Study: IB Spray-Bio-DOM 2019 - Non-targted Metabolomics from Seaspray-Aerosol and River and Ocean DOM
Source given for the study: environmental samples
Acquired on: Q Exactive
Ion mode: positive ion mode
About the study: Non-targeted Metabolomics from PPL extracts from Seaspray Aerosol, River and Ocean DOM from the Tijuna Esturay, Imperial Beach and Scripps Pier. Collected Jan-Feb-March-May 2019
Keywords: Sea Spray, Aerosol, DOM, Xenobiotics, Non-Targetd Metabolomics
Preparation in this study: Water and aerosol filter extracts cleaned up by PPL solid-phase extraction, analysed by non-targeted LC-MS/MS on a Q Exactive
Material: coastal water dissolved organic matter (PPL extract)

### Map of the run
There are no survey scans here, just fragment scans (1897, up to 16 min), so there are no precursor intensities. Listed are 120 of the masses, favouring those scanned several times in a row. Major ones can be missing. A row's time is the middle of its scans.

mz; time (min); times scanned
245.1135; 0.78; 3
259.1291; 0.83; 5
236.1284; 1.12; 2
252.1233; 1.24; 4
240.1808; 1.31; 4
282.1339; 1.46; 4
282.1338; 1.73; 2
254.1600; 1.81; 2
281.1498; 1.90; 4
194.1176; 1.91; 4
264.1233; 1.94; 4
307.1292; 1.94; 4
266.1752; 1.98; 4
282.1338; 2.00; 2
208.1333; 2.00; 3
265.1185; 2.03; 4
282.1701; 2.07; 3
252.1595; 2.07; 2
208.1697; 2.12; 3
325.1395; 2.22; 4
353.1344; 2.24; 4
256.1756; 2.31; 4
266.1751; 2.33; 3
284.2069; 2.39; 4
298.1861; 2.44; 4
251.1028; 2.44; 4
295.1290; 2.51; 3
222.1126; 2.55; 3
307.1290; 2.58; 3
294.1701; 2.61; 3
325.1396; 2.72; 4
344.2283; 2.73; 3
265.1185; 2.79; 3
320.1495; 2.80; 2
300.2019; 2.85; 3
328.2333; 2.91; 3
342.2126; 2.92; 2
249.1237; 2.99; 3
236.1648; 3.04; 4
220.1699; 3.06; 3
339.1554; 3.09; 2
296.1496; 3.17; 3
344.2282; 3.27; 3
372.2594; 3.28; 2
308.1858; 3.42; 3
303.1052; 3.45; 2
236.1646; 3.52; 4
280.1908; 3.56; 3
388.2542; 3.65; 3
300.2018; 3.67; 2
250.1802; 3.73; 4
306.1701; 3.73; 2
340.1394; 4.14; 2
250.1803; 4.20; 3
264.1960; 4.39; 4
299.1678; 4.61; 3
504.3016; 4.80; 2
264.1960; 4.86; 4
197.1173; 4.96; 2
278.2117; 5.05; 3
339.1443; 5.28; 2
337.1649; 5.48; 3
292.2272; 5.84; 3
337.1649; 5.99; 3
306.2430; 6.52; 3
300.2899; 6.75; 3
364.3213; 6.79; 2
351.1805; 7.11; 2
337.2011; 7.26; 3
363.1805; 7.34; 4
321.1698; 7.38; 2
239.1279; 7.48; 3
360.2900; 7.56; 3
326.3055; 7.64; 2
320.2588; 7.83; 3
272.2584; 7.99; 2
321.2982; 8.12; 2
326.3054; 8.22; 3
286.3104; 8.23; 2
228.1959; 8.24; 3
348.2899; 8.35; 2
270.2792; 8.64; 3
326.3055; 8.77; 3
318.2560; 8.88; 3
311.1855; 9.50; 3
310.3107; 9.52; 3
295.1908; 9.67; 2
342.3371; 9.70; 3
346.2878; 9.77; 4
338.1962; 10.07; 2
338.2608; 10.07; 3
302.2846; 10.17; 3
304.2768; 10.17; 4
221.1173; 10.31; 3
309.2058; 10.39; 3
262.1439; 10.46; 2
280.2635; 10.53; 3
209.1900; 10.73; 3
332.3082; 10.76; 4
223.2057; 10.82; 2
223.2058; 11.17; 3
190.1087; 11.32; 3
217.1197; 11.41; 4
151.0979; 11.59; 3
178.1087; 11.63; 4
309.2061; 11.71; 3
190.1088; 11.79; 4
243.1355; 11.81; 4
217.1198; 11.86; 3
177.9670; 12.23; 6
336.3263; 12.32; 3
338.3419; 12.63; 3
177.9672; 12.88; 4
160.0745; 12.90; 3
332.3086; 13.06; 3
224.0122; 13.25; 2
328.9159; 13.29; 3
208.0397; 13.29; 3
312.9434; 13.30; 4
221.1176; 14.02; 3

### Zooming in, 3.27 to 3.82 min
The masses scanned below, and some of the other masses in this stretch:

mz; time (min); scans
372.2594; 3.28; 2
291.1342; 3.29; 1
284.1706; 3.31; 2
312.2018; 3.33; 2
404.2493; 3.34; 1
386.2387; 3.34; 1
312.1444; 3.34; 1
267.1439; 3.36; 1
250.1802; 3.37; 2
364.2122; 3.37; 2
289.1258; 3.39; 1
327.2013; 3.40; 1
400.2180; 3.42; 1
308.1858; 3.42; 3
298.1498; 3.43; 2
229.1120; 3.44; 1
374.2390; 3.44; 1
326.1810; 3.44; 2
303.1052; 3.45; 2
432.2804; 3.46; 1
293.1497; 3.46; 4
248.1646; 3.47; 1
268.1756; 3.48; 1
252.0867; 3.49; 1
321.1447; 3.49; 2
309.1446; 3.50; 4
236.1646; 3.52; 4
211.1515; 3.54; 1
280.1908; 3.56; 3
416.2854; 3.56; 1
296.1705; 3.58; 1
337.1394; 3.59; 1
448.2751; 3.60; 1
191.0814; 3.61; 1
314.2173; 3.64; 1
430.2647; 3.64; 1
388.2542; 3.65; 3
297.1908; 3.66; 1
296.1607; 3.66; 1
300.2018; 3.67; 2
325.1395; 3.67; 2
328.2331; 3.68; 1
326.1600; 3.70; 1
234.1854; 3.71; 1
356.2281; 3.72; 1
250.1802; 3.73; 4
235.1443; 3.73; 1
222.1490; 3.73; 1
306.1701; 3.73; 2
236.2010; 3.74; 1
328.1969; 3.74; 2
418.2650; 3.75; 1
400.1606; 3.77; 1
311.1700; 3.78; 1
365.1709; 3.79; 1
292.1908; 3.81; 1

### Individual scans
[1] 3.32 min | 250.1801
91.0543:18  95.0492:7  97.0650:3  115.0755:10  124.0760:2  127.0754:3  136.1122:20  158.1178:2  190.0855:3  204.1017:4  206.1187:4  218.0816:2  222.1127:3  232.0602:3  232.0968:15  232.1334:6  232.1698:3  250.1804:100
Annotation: Ion C15H24NO2+, likely [M+H]+ of C15H23NO2; structure open. Estimated probability 0.83.
Fragment ions:
91.0543 C7H7+
95.0492 C6H7O+
97.0650 C6H9O+
115.0755 C6H11O2+
124.0760 C7H10NO+
127.0754 C7H11O2+
136.1122 C9H14N+
158.1178 C8H16NO2+ (loss of C7H8)
206.1187 C12H16NO2+ (loss of C3H8)
232.1698 C15H22NO+ (loss of H2O)
250.1804 C15H24NO2+ precursor
Structure candidates for C15H23NO2 [M+H]+, most likely first:
6-(1-phenylpropan-2-ylamino)hexanoic acid, CC(Cc1ccccc1)NCCCCCC(=O)O 0.10
6-(3-phenylpropylamino)hexanoic acid, O=C(O)CCCCCNCCCc1ccccc1 0.03
other 0.87

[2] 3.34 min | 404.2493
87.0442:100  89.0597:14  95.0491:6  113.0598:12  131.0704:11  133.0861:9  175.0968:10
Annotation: Tentative composition C16H38NO10+. This ion alone may not settle the call. Estimated probability 0.69.
Fragment ions:
87.0442 C4H7O2+
89.0597 C4H9O2+
95.0491 C6H7O+
113.0598 C6H9O2+
131.0704 C6H11O3+
133.0861 C6H13O3+
175.0968 C8H15O4+

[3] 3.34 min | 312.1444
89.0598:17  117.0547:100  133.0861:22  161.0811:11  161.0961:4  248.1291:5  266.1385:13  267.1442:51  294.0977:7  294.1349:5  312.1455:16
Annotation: Ion C15H22NO6+, likely [M+H]+ of C15H21NO6; structure open. Estimated probability 0.88.
Fragment ions:
89.0598 C4H9O2+
117.0547 C5H9O3+
133.0861 C6H13O3+
161.0811 C7H13O4+
161.0961 C11H13O+
248.1291 C14H18NO3+ (loss of CH2O2 + H2O)
266.1385 C14H20NO4+ (loss of CH2O2)
312.1455 C15H22NO6+ precursor
Structure candidates for C15H21NO6 [M+H]+, most likely first:
Domoic acid, CC(=CC=CC(C)C(=O)O)C1CNC(C(=O)O)C1CC(=O)O 0.13
other 0.87

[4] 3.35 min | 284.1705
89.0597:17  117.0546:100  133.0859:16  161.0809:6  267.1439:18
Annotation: Tentatively COC(=O)COCCOCCOCCOCCO (C11H22O7, [M+NH4]+). Estimated probability 0.69. Class: Carboxylic acids and derivatives.
Fragment ions:
89.0597 C4H9O2+
117.0546 C5H9O3+
133.0859 C6H13O3+
267.1439 C11H23O7+ (loss of NH3)
Structure candidates for C11H22O7 [M+NH4]+, most likely first:
COC(=O)COCCOCCOCCOCCO 0.69
other 0.31

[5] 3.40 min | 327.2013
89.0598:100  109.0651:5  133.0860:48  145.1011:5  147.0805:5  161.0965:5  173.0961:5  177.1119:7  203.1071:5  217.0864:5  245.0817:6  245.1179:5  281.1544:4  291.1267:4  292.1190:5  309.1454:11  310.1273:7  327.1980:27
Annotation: [M+H]+ of C14H30O8; a weak lead is heptaethylene glycol, OCCOCCOCCOCCOCCOCCOCCO or something close to it. Estimated probability 0.68.
Fragment ions:
89.0598 C4H9O2+
109.0651 C7H9O+
133.0860 C6H13O3+
145.1011 C11H13+
147.0805 C10H11O+
161.0965 C11H13O+
173.0961 C12H13O+
177.1119 C8H17O4+
327.1980 C14H31O8+ precursor
Structure candidates for C14H30O8 [M+H]+, most likely first:
heptaethylene glycol, OCCOCCOCCOCCOCCOCCOCCO 0.14
other 0.86

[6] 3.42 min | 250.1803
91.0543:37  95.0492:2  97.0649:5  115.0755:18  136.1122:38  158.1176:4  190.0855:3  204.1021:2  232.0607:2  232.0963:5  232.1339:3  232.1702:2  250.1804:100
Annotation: Ion C15H24NO2+, likely [M+H]+ of C15H23NO2; structure open. Estimated probability 0.84.
Fragment ions:
91.0543 C7H7+
95.0492 C6H7O+
97.0649 C6H9O+
115.0755 C6H11O2+
136.1122 C9H14N+
158.1176 C8H16NO2+ (loss of C7H8)
232.1702 C15H22NO+ (loss of H2O)
250.1804 C15H24NO2+ precursor
Structure candidates for C15H23NO2 [M+H]+, most likely first:
6-(1-phenylpropan-2-ylamino)hexanoic acid, CC(Cc1ccccc1)NCCCCCC(=O)O 0.10
6-(3-phenylpropylamino)hexanoic acid, O=C(O)CCCCCNCCCc1ccccc1 0.03
other 0.87

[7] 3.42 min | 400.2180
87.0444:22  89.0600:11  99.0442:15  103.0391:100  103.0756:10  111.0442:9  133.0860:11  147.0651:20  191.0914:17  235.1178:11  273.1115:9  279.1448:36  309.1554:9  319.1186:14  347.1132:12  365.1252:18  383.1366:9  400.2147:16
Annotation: Ion C16H34NO10+, likely [M+NH4]+ of C16H30O10; structure open. Estimated probability 0.80. Class: Carboxylic acids and derivatives.
Fragment ions:
87.0444 C4H7O2+
89.0600 C4H9O2+
99.0442 C5H7O2+
103.0391 C4H7O3+
103.0756 C5H11O2+
111.0442 C6H7O2+
133.0860 C6H13O3+
147.0651 C6H11O4+
191.0914 C8H15O5+
235.1178 C10H19O6+
279.1448 C12H23O7+
309.1554 C13H25O8+ (loss of C3H9NO2)
400.2147 C16H34NO10+ precursor
Structure candidates for C16H30O10 [M+NH4]+, most likely first:
CCOC(=O)COCCOCCOCCOCCOCCOCC(=O)O (in silico) 0.14
COC(=O)CCOCCOCCOCCOCCOCCOCC(=O)O 0.05
other 0.81

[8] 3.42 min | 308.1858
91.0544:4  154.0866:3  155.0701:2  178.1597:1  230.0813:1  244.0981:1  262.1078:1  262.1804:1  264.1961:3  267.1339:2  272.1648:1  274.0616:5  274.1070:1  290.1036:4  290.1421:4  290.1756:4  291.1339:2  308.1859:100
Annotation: Tentative composition C17H26NO4+. Estimated probability 0.72.
Fragment ions:
91.0544 C7H7+
154.0866 C8H12NO2+
155.0701 C8H11O3+
178.1597 C12H20N+
262.1804 C16H24NO2+ (loss of CH2O2)
264.1961 C16H26NO2+ (loss of CO2)
272.1648 C17H22NO2+ (loss of 2 H2O)
290.1756 C17H24NO3+ (loss of H2O)
308.1859 C17H26NO4+ precursor

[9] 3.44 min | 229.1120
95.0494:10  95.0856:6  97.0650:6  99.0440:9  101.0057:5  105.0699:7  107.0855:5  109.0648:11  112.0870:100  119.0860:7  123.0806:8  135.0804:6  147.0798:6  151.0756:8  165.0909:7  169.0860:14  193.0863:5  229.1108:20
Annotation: Ranked ion formulas (unconfirmed): C9H17N4OS+, score 0.25. Fragments with one fitting formula: 135.0804 C9H11O+, 123.0806 C8H11O+, 119.0860 C9H11+, 112.0870 C5H10N3+, 109.0648 C7H9O+, 107.0855 C8H11+, 105.0699 C8H9+, 97.0650 C6H9O+, 95.0856 C7H11+, 95.0494 C6H7O+.

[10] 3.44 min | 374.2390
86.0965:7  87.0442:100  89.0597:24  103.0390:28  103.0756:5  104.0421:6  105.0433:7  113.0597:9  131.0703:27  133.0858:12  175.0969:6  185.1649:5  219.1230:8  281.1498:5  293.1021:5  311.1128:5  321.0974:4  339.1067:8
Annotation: Ion C15H36NO9+, likely [M+NH4]+ of C15H32O9; structure open. Estimated probability 0.87. Class: Organooxygen compounds. A better scan would help confirm this.
Fragment ions:
87.0442 C4H7O2+
89.0597 C4H9O2+
103.0390 C4H7O3+
103.0756 C5H11O2+
113.0597 C6H9O2+
131.0703 C6H11O3+
133.0858 C6H13O3+
175.0969 C8H15O4+
Structure candidates for C15H32O9 [M+NH4]+, most likely first:
OCCOCCOCCOCCOCCOCCOCC(O)CO 0.13
other 0.87

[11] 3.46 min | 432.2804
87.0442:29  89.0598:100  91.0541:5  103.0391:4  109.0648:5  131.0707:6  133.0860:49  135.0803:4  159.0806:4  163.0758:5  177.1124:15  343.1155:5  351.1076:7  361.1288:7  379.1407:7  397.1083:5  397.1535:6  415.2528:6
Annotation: Tentatively Nonaethylene glycol, OCCOCCOCCOCCOCCOCCOCCOCCOCCO (C18H38O10, [M+NH4]+). Estimated probability 0.68. Class: Organooxygen compounds.
Fragment ions:
87.0442 C4H7O2+
89.0598 C4H9O2+
91.0541 C7H7+
103.0391 C4H7O3+
109.0648 C7H9O+
131.0707 C6H11O3+
133.0860 C6H13O3+
135.0803 C9H11O+
159.0806 C11H11O+
163.0758 C10H11O2+
177.1124 C8H17O4+
Structure candidates for C18H38O10 [M+NH4]+, most likely first:
Nonaethylene glycol, OCCOCCOCCOCCOCCOCCOCCOCCOCCO 0.68
other 0.32

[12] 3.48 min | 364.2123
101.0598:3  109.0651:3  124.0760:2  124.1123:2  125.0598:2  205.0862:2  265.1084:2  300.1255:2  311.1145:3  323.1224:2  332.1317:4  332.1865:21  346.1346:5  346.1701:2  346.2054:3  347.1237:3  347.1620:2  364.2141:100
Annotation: Tentative composition C20H30NO5+. Estimated probability 0.59.
Fragment ions:
101.0598 C5H9O2+
109.0651 C7H9O+
124.0760 C7H10NO+
124.1123 C8H14N+
125.0598 C7H9O2+
205.0862 C12H13O3+
332.1865 C19H26NO4+ (loss of CH4O)
364.2141 C20H30NO5+ precursor

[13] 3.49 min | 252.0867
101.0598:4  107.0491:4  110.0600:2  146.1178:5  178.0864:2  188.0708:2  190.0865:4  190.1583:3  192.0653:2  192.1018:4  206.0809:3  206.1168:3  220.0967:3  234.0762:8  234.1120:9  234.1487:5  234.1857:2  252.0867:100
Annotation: Mass differences fit H2O to 234.0762, CH2O2 to 206.0809, CH2O2 + H2O to 188.0708, C2H2O3 to 178.0864. Fragments with one fitting formula: 110.0600 C6H8NO+, 107.0491 C7H7O+, 101.0598 C5H9O2+.

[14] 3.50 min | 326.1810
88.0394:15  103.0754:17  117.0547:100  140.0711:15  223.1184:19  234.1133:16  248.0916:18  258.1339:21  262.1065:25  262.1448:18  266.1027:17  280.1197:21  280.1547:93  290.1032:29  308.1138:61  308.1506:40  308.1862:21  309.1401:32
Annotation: Tentative composition C13H28NO8+. A better scan would help confirm this.

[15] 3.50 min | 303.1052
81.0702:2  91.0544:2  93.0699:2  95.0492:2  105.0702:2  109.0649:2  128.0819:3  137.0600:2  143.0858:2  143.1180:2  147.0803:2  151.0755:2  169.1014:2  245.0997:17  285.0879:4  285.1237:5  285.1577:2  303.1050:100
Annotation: Tentative composition C11H20NaO8+. Estimated probability 0.75.
Fragment ions:
81.0702 C6H9+
91.0544 C7H7+
93.0699 C7H9+
95.0492 C6H7O+
105.0702 C8H9+
109.0649 C7H9O+
137.0600 C8H9O2+
143.0858 C11H11+
147.0803 C10H11O+
151.0755 C9H11O2+
245.0997 C9H18NaO6+ (loss of C2H2O2)
303.1050 C11H20NaO8+ precursor

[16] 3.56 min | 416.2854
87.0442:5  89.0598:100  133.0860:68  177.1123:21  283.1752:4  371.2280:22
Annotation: Ion C18H42NO9+, likely [M+NH4]+ of C18H38O9; structure open. Estimated probability 0.84. Class: Organooxygen compounds.
Fragment ions:
87.0442 C4H7O2+
89.0598 C4H9O2+
133.0860 C6H13O3+
177.1123 C8H17O4+
283.1752 C12H27O7+
371.2280 C16H35O9+ (loss of C2H7N)
Structure candidates for C18H38O9 [M+NH4]+, most likely first:
3,6,9,12,15,18,21,24-octaoxahexacosan-1-ol, CCOCCOCCOCCOCCOCCOCCOCCOCCO 0.41
other 0.59

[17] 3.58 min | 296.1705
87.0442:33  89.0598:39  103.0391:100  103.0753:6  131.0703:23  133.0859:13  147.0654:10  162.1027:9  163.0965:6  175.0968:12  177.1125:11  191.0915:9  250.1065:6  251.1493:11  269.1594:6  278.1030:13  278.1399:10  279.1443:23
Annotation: Tentatively 1,4,7,10,13,16-hexaoxacyclooctadecan-2-one, O=C1COCCOCCOCCOCCOCCO1 (C12H22O7, [M+NH4]+). Estimated probability 0.65.
Fragment ions:
87.0442 C4H7O2+
89.0598 C4H9O2+
103.0391 C4H7O3+
103.0753 C5H11O2+
131.0703 C6H11O3+
133.0859 C6H13O3+
147.0654 C6H11O4+
163.0965 C7H15O4+
175.0968 C8H15O4+
177.1125 C8H17O4+
191.0915 C8H15O5+
251.1493 C11H23O6+ (loss of CH3NO)
269.1594 C11H25O7+ (loss of HCN)
279.1443 C12H23O7+ (loss of NH3)
Structure candidates for C12H22O7 [M+NH4]+, most likely first:
1,4,7,10,13,16-hexaoxacyclooctadecan-2-one, O=C1COCCOCCOCCOCCOCCO1 0.65
other 0.35

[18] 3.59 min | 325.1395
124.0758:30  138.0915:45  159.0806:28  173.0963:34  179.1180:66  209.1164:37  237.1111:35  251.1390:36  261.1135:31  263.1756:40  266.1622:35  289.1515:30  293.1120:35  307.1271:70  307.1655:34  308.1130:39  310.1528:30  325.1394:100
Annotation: Tentative composition C15H21N2O6+. A better scan would help confirm this. Estimated probability 0.87.
Fragment ions:
124.0758 C7H10NO+
138.0915 C8H12NO+
159.0806 C11H11O+
173.0963 C12H13O+
179.1180 C10H15N2O+
251.1390 C13H19N2O3+ (loss of C2H2O3)
308.1130 C15H18NO6+ (loss of NH3)
325.1394 C15H21N2O6+ precursor

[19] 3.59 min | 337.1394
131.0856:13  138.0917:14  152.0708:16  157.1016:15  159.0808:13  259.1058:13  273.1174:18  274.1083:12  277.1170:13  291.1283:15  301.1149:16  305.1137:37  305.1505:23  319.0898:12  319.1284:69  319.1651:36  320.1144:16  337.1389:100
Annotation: Tentative composition C16H21N2O6+. Estimated probability 0.76.
Fragment ions:
131.0856 C10H11+
138.0917 C8H12NO+
152.0708 C8H10NO2+
157.1016 C12H13+
159.0808 C11H11O+
259.1058 C11H17NO6+•
274.1083 C15H16NO4+ (loss of CH5NO2)
305.1137 C15H17N2O5+ (loss of CH4O)
319.1284 C16H19N2O5+ (loss of H2O)
337.1389 C16H21N2O6+ precursor

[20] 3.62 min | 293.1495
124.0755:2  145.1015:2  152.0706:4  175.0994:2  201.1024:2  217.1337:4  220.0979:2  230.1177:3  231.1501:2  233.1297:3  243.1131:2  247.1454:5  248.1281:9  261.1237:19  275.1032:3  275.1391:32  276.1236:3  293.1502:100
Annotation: Composition C15H21N2O4+; not identified further. Estimated probability 0.99.
Fragment ions:
124.0755 C7H10NO+
145.1015 C11H13+
152.0706 C8H10NO2+
201.1024 C12H13N2O+ (loss of C3H8O3)
217.1337 C13H17N2O+ (loss of C2H4O3)
220.0979 C12H14NO3+ (loss of C3H7NO)
230.1177 C14H16NO2+ (loss of CH5NO2)
231.1501 C14H19N2O+ (loss of CH2O3)
243.1131 C14H15N2O2+
248.1281 C14H18NO3+ (loss of CH3NO)
261.1237 C14H17N2O3+ (loss of CH4O)
275.1391 C15H19N2O3+ (loss of H2O)
276.1236 C15H18NO4+ (loss of NH3)
293.1502 C15H21N2O4+ precursor

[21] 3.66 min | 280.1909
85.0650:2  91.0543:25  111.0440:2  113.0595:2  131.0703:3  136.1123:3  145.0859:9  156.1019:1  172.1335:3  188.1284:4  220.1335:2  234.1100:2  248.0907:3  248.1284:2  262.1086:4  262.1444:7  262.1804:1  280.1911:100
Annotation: Composition C16H26NO3+; not identified further. Estimated probability 0.99. Class: Benzene and substituted derivatives.
Fragment ions:
85.0650 C5H9O+
91.0543 C7H7+
111.0440 C6H7O2+
113.0595 C6H9O2+
131.0703 C6H11O3+
136.1123 C9H14N+
145.0859 C7H13O3+
156.1019 C8H14NO2+
172.1335 C9H18NO2+
188.1284 C9H18NO3+ (loss of C7H8)
220.1335 C13H18NO2+ (loss of C3H8O)
262.1804 C16H24NO2+ (loss of H2O)
280.1911 C16H26NO3+ precursor

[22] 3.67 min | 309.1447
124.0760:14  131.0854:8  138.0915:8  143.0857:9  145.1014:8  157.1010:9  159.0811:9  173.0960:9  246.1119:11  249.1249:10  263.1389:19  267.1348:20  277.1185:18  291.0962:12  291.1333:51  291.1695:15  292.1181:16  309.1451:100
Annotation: Composition C15H21N2O5+; not identified further. Estimated probability 0.99.
Fragment ions:
124.0760 C7H10NO+
131.0854 C10H11+
138.0915 C8H12NO+
143.0857 C11H11+
145.1014 C11H13+
157.1010 C12H13+
159.0811 C11H11O+
173.0960 C12H13O+
246.1119 C14H16NO3+ (loss of CH5NO2)
263.1389 C14H19N2O3+ (loss of CH2O2)
267.1348 C13H19N2O4+ (loss of C2H2O)
277.1185 C14H17N2O4+ (loss of CH4O)
291.1333 C15H19N2O4+ (loss of H2O)
292.1181 C15H18NO5+ (loss of NH3)
309.1451 C15H21N2O5+ precursor

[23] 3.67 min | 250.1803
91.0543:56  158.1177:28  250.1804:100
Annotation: Ion C15H24NO2+, likely [M]+ of C15H24NO2; structure open. Estimated probability 0.91.
Fragment ions:
91.0543 C7H7+
158.1177 C8H16NO2+ (loss of C7H8)
250.1804 C15H24NO2+ precursor
Structure candidates, most likely first:
C[N+](C)(CCCCCC(=O)O)Cc1ccccc1 as [M]+ (in silico) 0.21
8-(benzylamino)octanoic acid, O=C(O)CCCCCCCNCc1ccccc1 as [M+H]+ 0.03
other 0.76

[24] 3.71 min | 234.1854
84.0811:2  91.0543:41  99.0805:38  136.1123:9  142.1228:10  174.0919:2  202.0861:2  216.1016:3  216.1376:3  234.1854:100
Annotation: Composition C15H24NO+; not identified further. Estimated probability 1.00. Class: Benzene and substituted derivatives.
Fragment ions:
84.0811 C5H10N+
91.0543 C7H7+
99.0805 C6H11O+
136.1123 C9H14N+ (loss of C6H10O)
142.1228 C8H16NO+ (loss of C7H8)
234.1854 C15H24NO+ precursor

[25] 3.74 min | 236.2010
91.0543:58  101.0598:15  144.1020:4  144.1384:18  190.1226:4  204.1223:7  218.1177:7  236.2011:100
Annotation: Composition C15H26NO+; not identified further. Estimated probability 0.99. Class: Benzene and substituted derivatives.
Fragment ions:
91.0543 C7H7+
144.1384 C8H18NO+ (loss of C7H8)
236.2011 C15H26NO+ precursor
Structure candidates for C15H26NO [M]+, most likely first:
C[N+](C)(CCCCCCO)Cc1ccccc1 (in silico) 0.13
other 0.87

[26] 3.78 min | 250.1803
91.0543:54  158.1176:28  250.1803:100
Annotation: Ion C15H24NO2+, likely [M]+ of C15H24NO2; structure open. Estimated probability 0.91.
Fragment ions:
91.0543 C7H7+
158.1176 C8H16NO2+ (loss of C7H8)
250.1803 C15H24NO2+ precursor
Structure candidates, most likely first:
C[N+](C)(CCCCCC(=O)O)Cc1ccccc1 as [M]+ (in silico) 0.21
8-(benzylamino)octanoic acid, O=C(O)CCCCCCCNCc1ccccc1 as [M+H]+ 0.03
other 0.76

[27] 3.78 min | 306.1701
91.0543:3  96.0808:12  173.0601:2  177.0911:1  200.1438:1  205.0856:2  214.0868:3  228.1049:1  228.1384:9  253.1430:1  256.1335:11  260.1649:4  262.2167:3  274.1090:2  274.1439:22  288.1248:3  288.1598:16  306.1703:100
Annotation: Ion C17H24NO4+, likely [M+H]+ of C17H23NO4; structure open. Estimated probability 0.88.
Fragment ions:
91.0543 C7H7+
96.0808 C6H10N+
173.0601 C11H9O2+
177.0911 C11H13O2+
200.1438 C14H18N+
205.0856 C12H13O3+
228.1384 C15H18NO+ (loss of C2H6O3)
253.1430 C14H21O4+ (loss of C3H3N)
256.1335 C16H18NO2+
260.1649 C16H22NO2+ (loss of CH2O2)
274.1439 C16H20NO3+ (loss of CH4O)
288.1598 C17H22NO3+ (loss of H2O)
306.1703 C17H24NO4+ precursor

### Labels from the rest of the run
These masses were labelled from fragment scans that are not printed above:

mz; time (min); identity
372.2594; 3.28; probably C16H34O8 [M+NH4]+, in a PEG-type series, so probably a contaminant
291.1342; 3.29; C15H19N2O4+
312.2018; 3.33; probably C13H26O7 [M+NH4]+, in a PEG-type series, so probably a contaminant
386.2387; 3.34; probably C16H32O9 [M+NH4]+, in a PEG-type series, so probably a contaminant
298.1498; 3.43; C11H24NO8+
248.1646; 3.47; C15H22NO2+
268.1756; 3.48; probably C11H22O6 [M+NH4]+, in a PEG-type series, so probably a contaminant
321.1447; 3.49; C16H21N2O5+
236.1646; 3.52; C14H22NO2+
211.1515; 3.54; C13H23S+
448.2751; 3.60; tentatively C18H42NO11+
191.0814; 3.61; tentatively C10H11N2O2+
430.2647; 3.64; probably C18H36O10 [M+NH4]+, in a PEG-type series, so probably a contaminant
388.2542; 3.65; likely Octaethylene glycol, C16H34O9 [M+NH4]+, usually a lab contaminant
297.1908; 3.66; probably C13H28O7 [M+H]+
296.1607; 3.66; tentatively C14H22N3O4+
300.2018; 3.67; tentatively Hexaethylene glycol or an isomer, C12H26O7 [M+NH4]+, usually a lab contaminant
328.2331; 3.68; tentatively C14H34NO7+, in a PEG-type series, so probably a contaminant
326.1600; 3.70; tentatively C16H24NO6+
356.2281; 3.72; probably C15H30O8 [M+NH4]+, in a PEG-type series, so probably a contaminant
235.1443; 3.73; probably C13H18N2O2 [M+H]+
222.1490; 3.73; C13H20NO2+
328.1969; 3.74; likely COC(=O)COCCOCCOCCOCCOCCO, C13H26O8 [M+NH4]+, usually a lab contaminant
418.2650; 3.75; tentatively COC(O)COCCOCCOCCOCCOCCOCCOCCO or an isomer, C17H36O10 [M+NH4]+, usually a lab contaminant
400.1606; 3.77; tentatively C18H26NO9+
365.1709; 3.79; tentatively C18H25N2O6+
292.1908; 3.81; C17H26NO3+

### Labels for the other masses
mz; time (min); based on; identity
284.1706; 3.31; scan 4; tentatively COC(=O)COCCOCCOCCOCCO, C11H22O7 [M+NH4]+, usually a lab contaminant
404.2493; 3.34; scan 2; tentatively C16H38NO10+
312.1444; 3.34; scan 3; probably C15H21NO6 [M+H]+
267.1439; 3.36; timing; probably [M+H]+ of the molecule that gives 284.1706 (tentatively COC(=O)COCCOCCOCCOCCO), usually a lab contaminant
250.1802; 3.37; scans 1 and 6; probably C15H23NO2 [M+H]+
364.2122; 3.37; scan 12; tentatively C20H30NO5+
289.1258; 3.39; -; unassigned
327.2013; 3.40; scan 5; tentatively heptaethylene glycol or an isomer, C14H30O8 [M+H]+, usually a lab contaminant
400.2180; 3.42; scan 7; probably C16H30O10 [M+NH4]+
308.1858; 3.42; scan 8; tentatively C17H26NO4+
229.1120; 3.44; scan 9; unassigned
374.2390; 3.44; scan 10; probably C15H32O9 [M+NH4]+
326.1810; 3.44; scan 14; tentatively C13H28NO8+
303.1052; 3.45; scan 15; tentatively C11H20NaO8+
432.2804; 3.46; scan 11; tentatively Nonaethylene glycol, C18H38O10 [M+NH4]+, usually a lab contaminant
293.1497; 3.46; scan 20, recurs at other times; C15H21N2O4+ (perhaps background, or a peak's tail)
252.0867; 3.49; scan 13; unassigned
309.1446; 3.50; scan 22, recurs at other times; C15H21N2O5+ (perhaps background, or a peak's tail)
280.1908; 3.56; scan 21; C16H26NO3+
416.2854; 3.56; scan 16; probably C18H38O9 [M+NH4]+, in a PEG-type series, so probably a contaminant
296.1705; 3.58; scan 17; tentatively 1,4,7,10,13,16-hexaoxacyclooctadecan-2-one, C12H22O7 [M+NH4]+, usually a lab contaminant
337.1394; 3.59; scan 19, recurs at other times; tentatively C16H21N2O6+ (perhaps background, or a peak's tail)
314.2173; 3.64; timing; probably [M+NH4]+ of the molecule that gives 297.1908 (C13H28O7)
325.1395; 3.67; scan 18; tentatively C15H21N2O6+
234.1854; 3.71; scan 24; C15H24NO+
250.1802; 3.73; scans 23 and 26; probably C15H24NO2 [M]+
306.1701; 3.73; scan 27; probably C17H23NO4 [M+H]+
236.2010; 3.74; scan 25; C15H26NO+
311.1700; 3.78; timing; probably [M+H]+ of the molecule that gives 328.1969 (likely COC(=O)COCCOCCOCCOCCOCCO), usually a lab contaminant

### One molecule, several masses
- At 3.31 min, 2 masses probably come from one molecule, tentatively COC(=O)COCCOCCOCCOCCO (C11H22O7), usually a lab contaminant: 284.1706 [M+NH4]+ and 267.1439 [M+H]+.
- At 3.66 min, 2 masses probably come from one molecule, C13H28O7: 297.1908 [M+H]+ and 314.2173 [M+NH4]+.
- At 3.74 min, 2 masses probably come from one molecule, likely COC(=O)COCCOCCOCCOCCOCCO (C13H26O8), usually a lab contaminant: 328.1969 [M+NH4]+ and 311.1700 [M+H]+.